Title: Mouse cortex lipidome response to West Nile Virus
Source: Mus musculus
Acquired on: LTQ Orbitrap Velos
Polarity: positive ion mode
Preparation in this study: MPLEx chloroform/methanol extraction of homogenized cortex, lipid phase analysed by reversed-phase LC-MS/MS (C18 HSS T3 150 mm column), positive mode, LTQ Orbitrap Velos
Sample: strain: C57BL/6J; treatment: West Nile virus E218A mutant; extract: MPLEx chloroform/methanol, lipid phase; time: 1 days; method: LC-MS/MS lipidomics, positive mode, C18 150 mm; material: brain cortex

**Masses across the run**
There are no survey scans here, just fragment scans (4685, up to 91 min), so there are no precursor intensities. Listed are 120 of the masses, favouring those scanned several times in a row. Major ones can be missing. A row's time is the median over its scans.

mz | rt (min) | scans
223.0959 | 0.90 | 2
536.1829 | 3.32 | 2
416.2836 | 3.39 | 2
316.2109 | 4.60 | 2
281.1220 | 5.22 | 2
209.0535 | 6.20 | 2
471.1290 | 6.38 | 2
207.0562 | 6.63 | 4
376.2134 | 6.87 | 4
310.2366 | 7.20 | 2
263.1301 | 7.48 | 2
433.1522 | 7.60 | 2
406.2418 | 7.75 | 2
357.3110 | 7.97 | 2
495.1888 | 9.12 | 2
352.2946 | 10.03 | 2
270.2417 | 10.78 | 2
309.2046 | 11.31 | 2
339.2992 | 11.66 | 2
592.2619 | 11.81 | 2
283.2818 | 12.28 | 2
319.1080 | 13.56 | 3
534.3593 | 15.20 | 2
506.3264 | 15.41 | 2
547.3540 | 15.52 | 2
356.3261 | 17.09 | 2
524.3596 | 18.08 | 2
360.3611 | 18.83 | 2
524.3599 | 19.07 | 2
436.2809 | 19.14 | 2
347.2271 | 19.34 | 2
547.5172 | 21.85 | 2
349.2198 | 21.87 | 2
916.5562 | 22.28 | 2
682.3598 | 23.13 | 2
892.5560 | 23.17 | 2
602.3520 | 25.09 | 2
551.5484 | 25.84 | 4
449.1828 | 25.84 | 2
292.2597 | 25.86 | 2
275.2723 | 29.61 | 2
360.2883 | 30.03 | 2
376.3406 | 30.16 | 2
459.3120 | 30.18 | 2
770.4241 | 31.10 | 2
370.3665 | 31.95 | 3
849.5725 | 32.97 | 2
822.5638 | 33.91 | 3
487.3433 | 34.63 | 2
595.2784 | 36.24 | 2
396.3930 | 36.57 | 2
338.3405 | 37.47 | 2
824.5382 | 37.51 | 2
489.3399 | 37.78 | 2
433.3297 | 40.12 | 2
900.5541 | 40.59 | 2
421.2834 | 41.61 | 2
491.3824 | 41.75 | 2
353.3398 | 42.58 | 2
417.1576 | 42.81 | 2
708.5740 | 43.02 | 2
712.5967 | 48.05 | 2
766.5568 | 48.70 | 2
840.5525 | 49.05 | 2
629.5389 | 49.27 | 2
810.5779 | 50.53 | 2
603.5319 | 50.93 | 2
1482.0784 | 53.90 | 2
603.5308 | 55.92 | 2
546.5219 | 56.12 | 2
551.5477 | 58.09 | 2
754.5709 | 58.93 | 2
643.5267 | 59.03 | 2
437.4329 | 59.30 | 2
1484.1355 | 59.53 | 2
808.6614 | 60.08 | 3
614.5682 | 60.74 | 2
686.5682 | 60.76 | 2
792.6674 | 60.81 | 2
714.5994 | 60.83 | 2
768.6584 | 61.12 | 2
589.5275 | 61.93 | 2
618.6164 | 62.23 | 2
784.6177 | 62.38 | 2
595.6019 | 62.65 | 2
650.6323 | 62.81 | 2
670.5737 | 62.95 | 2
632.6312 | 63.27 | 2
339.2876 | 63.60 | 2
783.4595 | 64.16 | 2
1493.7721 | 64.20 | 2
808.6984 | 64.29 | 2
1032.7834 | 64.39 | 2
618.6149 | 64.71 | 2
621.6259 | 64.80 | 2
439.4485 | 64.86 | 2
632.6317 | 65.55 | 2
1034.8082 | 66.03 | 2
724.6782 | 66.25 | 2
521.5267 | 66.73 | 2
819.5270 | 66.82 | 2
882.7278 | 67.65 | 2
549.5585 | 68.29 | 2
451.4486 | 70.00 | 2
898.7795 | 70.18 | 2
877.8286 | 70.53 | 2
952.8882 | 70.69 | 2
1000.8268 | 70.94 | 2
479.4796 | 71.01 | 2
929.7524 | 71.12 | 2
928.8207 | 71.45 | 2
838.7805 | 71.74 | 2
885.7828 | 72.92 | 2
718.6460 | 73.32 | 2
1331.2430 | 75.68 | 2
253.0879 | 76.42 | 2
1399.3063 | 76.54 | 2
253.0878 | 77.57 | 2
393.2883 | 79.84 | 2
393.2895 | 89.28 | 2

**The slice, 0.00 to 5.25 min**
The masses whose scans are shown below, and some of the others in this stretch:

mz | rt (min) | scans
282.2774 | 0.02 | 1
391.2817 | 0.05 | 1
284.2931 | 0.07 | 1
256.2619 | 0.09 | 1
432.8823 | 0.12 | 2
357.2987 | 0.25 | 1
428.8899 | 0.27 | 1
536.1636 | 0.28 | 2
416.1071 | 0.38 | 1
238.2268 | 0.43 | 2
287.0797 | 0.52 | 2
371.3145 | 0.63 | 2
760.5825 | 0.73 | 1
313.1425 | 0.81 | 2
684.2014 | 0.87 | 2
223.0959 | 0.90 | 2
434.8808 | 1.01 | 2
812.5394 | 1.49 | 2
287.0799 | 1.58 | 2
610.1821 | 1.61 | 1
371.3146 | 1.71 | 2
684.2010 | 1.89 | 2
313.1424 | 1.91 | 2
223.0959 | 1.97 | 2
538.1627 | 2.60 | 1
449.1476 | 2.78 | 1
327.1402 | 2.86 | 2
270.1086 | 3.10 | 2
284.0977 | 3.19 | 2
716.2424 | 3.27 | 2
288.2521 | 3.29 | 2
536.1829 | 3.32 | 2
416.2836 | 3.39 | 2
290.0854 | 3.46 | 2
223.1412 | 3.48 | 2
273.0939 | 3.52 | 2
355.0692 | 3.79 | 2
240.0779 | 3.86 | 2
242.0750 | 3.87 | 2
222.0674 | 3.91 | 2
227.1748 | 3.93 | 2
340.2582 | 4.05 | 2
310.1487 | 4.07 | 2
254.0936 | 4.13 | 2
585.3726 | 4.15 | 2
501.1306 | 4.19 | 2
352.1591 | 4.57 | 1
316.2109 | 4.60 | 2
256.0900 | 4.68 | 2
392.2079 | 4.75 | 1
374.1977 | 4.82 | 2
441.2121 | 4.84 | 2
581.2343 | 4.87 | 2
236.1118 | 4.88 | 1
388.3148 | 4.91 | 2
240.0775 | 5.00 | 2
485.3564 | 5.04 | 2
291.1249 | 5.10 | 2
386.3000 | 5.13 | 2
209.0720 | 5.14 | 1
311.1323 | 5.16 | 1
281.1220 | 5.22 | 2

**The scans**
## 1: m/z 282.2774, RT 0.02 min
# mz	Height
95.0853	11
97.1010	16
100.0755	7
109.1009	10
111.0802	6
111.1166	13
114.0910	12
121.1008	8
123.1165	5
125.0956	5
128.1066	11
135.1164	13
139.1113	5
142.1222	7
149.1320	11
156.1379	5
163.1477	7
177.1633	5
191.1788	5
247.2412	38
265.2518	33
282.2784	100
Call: A weak lead: FA 18:1 amide, C18H35NO, [M+H]+.
Peak formulas, by exact mass:
- 282.2784 = C18H36NO+ precursor
- 265.2518 = C18H33O+ (NH3 lost)
- 247.2412 = C18H31+ (H2O + NH3 lost)
- 156.1379 = C9H18NO+ (C9H18 lost)
- 149.1320 = C11H17+
- 142.1222 = C8H16NO+ (C10H20 lost)
- 139.1113 = C9H15O+ (C9H21N lost)
- 135.1164 = C10H15+
- 128.1066 = C7H14NO+ (C11H22 lost)
- 125.0956 = C8H13O+ (C10H23N lost)
- 123.1165 = C9H15+ (C9H21NO lost)
- 121.1008 = C9H13+
- 114.0910 = C6H12NO+ (C12H24 lost)
- 111.1166 = C8H15+ (C10H21NO lost)
- 111.0802 = C7H11O+ (C11H25N lost)
- 109.1009 = C8H13+ (C10H23NO lost)
- 100.0755 = C5H10NO+ (C13H26 lost)
- 97.1010 = C7H13+ (C11H23NO lost)
- 95.0853 = C7H11+ (C11H25NO lost)

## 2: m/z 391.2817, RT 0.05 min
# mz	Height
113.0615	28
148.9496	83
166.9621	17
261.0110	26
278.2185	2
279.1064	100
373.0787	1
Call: Ion formula probably C24H39O4+. A better scan would help confirm this. Much of the strong signal is not assigned to this ion.

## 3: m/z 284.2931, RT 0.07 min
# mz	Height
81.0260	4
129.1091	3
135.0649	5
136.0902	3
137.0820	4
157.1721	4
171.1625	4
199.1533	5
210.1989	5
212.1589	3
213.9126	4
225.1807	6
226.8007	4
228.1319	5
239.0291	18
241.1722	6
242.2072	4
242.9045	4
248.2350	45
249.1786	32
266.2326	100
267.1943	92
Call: Ion formula probably C18H38NO+.

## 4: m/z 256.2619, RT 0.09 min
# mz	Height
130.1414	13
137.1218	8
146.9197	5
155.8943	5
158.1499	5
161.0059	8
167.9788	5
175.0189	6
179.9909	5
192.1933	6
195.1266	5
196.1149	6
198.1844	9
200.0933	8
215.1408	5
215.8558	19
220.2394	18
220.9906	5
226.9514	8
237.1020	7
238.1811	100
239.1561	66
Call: Ion formula probably C16H34NO+. A better scan would help confirm this.

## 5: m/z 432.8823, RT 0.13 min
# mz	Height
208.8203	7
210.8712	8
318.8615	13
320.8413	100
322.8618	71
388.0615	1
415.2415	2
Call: Reads as inorganic or metal-containing ion.

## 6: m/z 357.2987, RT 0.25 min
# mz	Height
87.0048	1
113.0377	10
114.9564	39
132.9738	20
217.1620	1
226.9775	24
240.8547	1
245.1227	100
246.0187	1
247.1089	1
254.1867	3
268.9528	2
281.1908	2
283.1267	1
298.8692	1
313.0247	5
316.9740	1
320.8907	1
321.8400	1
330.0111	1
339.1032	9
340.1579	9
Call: Ion formula C21H41O4+; adduct and structure open. A better scan would help confirm this. Much of the strong signal is not assigned to this ion.

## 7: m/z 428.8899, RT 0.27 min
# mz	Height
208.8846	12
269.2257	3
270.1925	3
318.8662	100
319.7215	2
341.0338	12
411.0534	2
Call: Ion formula C9H16Cl6O4P+; adduct and structure open. A better scan would help confirm this. Much of the strong signal is not assigned to this ion.

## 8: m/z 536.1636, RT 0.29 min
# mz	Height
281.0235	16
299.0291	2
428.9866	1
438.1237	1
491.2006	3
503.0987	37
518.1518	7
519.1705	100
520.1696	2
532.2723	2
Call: Reads as siloxane background ion. A better scan would help confirm this.

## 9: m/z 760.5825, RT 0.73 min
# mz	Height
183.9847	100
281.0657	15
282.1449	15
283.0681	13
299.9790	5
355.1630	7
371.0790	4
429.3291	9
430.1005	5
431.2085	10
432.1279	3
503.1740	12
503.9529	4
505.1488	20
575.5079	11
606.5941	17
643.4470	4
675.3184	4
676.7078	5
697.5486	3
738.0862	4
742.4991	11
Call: Ion formula probably C42H83NO8P+. A better scan would help confirm this. Much of the strong signal is not assigned to this ion.

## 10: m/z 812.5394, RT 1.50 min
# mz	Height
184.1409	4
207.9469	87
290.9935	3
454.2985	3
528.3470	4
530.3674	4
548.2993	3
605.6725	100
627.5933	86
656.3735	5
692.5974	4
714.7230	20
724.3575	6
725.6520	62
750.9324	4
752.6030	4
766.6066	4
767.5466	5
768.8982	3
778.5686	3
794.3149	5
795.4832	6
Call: Ion formula probably C44H79NO10P+.

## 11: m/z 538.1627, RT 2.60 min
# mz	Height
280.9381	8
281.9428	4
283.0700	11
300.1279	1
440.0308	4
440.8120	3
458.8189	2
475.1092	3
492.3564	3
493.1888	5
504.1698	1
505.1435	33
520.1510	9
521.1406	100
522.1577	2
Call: Ion formula probably C29H30Cl2N3O3+.

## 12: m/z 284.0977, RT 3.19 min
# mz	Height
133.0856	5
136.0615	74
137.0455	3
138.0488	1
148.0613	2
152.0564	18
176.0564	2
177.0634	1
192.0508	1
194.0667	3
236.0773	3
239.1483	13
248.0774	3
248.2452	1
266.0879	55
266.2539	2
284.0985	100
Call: C10H14N5O5+; most likely C10H13N5O5 as [M+H]+. No structure assigned.
Peak formulas, by exact mass:
- 284.0985 = C10H14N5O5+ precursor
- 266.0879 = C10H12N5O4+ (H2O lost)
- 248.0774 = C10H10N5O3+ (2 H2O lost)
- 194.0667 = C7H8N5O2+ (C3H6O3 lost)
- 152.0564 = C5H6N5O+ (C5H8O4 lost)
- 137.0455 = C5H5N4O+ (C5H9NO4 lost)
- 136.0615 = C5H6N5+ (C5H8O5 lost)

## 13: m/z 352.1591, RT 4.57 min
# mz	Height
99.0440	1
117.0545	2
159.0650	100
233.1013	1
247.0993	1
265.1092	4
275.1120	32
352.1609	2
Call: C14H26NO9+; most likely C14H22O9 as [M+NH4]+. No structure assigned.
Ranked candidates for C14H22O9 [M+NH4]+:
- [2-acetyloxy-3-(2,3-diacetyloxypropoxy)propyl] acetate, CC(=O)OCC(COCC(COC(C)=O)OC(C)=O)OC(C)=O, p=45%
- CC(=O)OCC(COC(C)=O)OC(COC(C)=O)COC(C)=O, p=13%
- CC(=O)OCC(COC(C)=O)OCC(COC(C)=O)OC(C)=O, p=9%
- not listed, p=33%
Peak formulas, by exact mass:
- 352.1609 = C14H26NO9+ precursor
- 275.1120 = C12H19O7+ (C2H7NO2 lost)
- 159.0650 = C7H11O4+ (C7H15NO5 lost)

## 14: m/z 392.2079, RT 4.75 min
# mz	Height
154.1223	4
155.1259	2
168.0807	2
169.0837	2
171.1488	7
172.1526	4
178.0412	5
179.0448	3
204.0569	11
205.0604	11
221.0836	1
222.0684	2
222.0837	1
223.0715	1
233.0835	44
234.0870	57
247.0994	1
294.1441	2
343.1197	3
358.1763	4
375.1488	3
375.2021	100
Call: Ion formula probably C21H31ClN3O2+. Another ion of the same compound would help confirm this. Much of the strong signal is not assigned to this ion.

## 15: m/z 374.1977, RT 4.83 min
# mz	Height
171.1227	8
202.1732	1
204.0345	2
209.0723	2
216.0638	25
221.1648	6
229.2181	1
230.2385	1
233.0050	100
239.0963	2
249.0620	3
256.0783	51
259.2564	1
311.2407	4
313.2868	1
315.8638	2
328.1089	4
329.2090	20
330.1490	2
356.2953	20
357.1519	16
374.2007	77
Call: Ion formula probably C21H29ClN3O+. A better scan would help confirm this. Much of the strong signal is not assigned to this ion.

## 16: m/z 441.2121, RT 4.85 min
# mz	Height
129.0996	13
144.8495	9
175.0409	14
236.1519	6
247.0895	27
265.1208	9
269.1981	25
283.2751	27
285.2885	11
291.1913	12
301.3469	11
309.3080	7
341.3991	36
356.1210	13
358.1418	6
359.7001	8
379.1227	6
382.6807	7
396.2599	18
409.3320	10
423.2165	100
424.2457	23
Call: Ion formula probably C23H29N4O5+. A better scan would help confirm this. Much of the strong signal is not assigned to this ion.

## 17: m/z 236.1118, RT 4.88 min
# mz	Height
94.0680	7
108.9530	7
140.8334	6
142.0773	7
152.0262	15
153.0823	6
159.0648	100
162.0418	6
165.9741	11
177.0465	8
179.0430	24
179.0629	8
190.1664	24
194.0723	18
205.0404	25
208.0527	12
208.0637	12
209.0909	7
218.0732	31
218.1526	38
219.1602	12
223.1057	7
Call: Ion formula probably C9H18NO6+.

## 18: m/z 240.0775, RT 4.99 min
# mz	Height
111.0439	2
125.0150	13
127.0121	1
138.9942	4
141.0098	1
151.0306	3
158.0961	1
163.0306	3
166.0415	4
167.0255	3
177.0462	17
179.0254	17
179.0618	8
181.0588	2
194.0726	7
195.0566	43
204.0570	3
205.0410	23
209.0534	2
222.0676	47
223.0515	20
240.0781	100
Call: [M+H]+ of C12H14ClNO2, probably Hydroxynorketamine, NC1(c2ccccc2Cl)CCCC(O)C1=O. Class: Benzene and substituted derivatives.
Ranked candidates for C12H14ClNO2 [M+H]+:
- Hydroxynorketamine, NC1(c2ccccc2Cl)CCCC(O)C1=O, p=72%
- 2-amino-2-(2-chlorophenyl)-5-hydroxycyclohexan-1-one, NC1(c2ccccc2Cl)CCC(O)CC1=O, p=5%
- not listed, p=23%
Peak formulas, by exact mass:
- 240.0781 = C12H15ClNO2+ precursor
- 223.0515 = C12H12ClO2+ (NH3 lost)
- 222.0676 = C12H13ClNO+ (H2O lost)
- 205.0410 = C12H10ClO+ (H2O + NH3 lost)
- 204.0570 = C12H11ClN+ (2 H2O lost)
- 195.0566 = C11H12ClO+ (CH3NO lost)
- 194.0726 = C11H13ClN+ (CH2O2 lost)
- 179.0618 = C11H12Cl+ (CH3NO2 lost)
- 179.0254 = C10H8ClO+ (C2H7NO lost)
- 177.0462 = C11H10Cl+ (CH5NO2 lost)
- 167.0255 = C9H8ClO+ (C3H7NO lost)
- 166.0415 = C9H9ClN+ (C3H6O2 lost)
- 163.0306 = C10H8Cl+ (C2H7NO2 lost)
- 151.0306 = C9H8Cl+ (C3H7NO2 lost)
- 138.9942 = C7H4ClO+ (C5H11NO lost)
- 125.0150 = C7H6Cl+ chlorobenzyl
- 111.0439 = C6H7O2+ (C6H8ClN lost)

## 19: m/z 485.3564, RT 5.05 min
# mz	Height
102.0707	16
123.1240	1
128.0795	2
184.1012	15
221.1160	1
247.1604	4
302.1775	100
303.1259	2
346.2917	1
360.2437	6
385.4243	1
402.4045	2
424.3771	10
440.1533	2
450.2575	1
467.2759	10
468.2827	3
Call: Ion formula C26H49N2O6+; adduct and structure open. A better scan would help confirm this. Much of the strong signal is not assigned to this ion.

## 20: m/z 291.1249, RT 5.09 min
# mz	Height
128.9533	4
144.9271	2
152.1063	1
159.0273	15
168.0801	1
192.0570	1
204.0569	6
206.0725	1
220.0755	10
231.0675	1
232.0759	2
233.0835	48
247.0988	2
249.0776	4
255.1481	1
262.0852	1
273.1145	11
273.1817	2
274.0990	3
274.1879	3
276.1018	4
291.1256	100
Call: Ion formula probably C16H20ClN2O+. Another ion of the same compound would help confirm this.
Peak formulas, by exact mass:
- 291.1256 = C16H20ClN2O+ precursor
- 274.0990 = C16H17ClNO+ (NH3 lost)
- 273.1145 = C16H18ClN2+ (H2O lost)
- 249.0776 = C13H14ClN2O+ (C3H6 lost)
- 233.0835 = C13H14ClN2+ (C3H6O lost)
- 220.0755 = C12H13ClN2+•
- 204.0569 = C12H11ClN+ (C4H9NO lost)

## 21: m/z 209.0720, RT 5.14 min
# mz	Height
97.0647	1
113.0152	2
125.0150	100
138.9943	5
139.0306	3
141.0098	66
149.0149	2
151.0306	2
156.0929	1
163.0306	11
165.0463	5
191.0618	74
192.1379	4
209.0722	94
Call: C12H14ClO+; most likely C12H13ClO as [M+H]+. No structure assigned.
Ranked candidates for C12H13ClO [M+H]+:
- (2-chlorophenyl)-cyclopentylmethanone, O=C(c1ccccc1Cl)C1CCCC1, p=5%
- 2-(2-chlorophenyl)cyclohexan-1-one, O=C1CCCCC1c1ccccc1Cl, p=3%
- (4-chlorophenyl)-cyclopentylmethanone, O=C(c1ccc(Cl)cc1)C1CCCC1, p=3%
- not listed, p=89%
Peak formulas, by exact mass:
- 209.0722 = C12H14ClO+ precursor
- 191.0618 = C12H12Cl+ (H2O lost)
- 165.0463 = C10H10Cl+ (C2H4O lost)
- 163.0306 = C10H8Cl+ (C2H6O lost)
- 141.0098 = C7H6ClO+ (C5H8 lost)
- 138.9943 = C7H4ClO+ (C5H10 lost)
- 125.0150 = C7H6Cl+ (C5H8O lost)

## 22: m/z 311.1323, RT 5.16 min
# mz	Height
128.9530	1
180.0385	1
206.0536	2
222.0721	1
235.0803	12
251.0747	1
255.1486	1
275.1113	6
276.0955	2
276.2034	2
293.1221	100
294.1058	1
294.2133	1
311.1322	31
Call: Best formula C12H22O9 as [M+H]+; not identified further.
Peak formulas, by exact mass:
- 311.1322 = C12H23O9+ precursor
- 293.1221 = C12H21O8+ (H2O lost)
- 275.1113 = C12H19O7+ (2 H2O lost)
- 235.0803 = C9H15O7+ (C3H8O2 lost)

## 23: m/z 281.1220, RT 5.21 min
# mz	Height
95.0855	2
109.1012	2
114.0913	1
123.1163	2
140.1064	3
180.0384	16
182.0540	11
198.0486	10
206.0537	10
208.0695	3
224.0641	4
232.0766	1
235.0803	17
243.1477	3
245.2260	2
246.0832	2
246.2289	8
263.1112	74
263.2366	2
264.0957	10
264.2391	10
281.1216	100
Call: Mass differences fit H2O to 263.1112, C2H6O to 235.0803. Ranked ion formulas (unconfirmed): C11H21O8+ 0.83; C10H18N4NaO4+ 0.08. The first would be C11H20O8 as [M+H]+. If C11H21O8+: assigned product ions: 263.1112 C11H19O7+, 235.0803 C9H15O7+.

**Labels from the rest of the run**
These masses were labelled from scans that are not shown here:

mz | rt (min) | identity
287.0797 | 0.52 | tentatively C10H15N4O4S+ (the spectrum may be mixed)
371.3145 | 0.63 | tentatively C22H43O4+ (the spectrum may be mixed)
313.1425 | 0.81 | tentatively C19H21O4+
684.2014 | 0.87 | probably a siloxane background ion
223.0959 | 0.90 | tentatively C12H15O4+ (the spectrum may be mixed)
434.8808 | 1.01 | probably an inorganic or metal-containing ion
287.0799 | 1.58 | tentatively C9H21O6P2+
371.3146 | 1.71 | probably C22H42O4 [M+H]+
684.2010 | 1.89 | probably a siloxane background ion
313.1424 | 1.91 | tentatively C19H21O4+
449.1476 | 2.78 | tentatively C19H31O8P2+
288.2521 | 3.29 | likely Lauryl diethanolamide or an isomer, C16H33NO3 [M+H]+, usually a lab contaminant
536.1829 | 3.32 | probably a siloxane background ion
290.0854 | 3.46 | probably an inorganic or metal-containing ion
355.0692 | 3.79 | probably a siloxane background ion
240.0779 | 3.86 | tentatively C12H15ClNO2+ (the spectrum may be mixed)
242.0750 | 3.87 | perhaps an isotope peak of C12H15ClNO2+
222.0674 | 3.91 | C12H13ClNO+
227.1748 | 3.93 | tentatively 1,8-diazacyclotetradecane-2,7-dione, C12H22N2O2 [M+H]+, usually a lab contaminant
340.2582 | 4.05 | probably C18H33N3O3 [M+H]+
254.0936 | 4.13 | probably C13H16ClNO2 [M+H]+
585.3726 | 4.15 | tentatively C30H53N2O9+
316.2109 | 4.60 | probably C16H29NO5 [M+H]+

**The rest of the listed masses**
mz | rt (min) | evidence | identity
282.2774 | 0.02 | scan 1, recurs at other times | tentatively FA 18:1 amide, C18H35NO [M+H]+, usually a lab contaminant (perhaps background, or a peak's tail)
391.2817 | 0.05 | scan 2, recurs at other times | tentatively C24H39O4+ (the spectrum may be mixed) (perhaps background, or a peak's tail)
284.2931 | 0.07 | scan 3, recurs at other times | tentatively C18H38NO+ (perhaps background, or a peak's tail)
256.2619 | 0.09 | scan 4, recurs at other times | tentatively C16H34NO+ (perhaps background, or a peak's tail)
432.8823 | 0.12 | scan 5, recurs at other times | probably an inorganic or metal-containing ion (perhaps background, or a peak's tail)
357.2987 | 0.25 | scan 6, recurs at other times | probably C21H41O4+ (the spectrum may be mixed) (perhaps background, or a peak's tail)
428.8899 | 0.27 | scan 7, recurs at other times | probably C9H16Cl6O4P+ (the spectrum may be mixed) (perhaps background, or a peak's tail)
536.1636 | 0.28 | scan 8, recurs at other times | probably a siloxane background ion (perhaps background, or a peak's tail)
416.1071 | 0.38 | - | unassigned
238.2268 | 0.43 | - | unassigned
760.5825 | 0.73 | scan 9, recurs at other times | tentatively C42H83NO8P+ (the spectrum may be mixed) (perhaps background, or a peak's tail)
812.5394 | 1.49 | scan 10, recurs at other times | tentatively C44H79NO10P+ (perhaps background, or a peak's tail)
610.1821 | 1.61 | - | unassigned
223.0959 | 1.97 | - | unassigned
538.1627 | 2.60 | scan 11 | tentatively C29H30Cl2N3O3+
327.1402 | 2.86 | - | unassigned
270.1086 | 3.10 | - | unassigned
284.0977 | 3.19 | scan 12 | probably C10H13N5O5 [M+H]+
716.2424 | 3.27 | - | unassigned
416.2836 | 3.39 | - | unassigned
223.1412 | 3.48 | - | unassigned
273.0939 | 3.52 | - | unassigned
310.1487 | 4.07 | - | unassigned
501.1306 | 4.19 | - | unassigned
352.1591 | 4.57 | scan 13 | probably C14H22O9 [M+NH4]+
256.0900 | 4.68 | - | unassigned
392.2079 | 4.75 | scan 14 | tentatively C21H31ClN3O2+ (the spectrum may be mixed)
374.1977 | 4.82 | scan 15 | tentatively C21H29ClN3O+ (the spectrum may be mixed)
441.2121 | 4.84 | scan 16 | tentatively C23H29N4O5+ (the spectrum may be mixed)
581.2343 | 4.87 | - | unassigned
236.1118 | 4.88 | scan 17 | tentatively C9H18NO6+
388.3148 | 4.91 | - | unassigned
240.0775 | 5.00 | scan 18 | likely Hydroxynorketamine, C12H14ClNO2 [M+H]+
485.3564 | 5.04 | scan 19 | probably C26H49N2O6+ (the spectrum may be mixed)
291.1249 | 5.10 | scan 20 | tentatively C16H20ClN2O+
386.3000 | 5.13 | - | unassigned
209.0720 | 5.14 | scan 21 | probably C12H13ClO [M+H]+
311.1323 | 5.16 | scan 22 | probably C12H22O9 [M+H]+
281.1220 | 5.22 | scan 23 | unassigned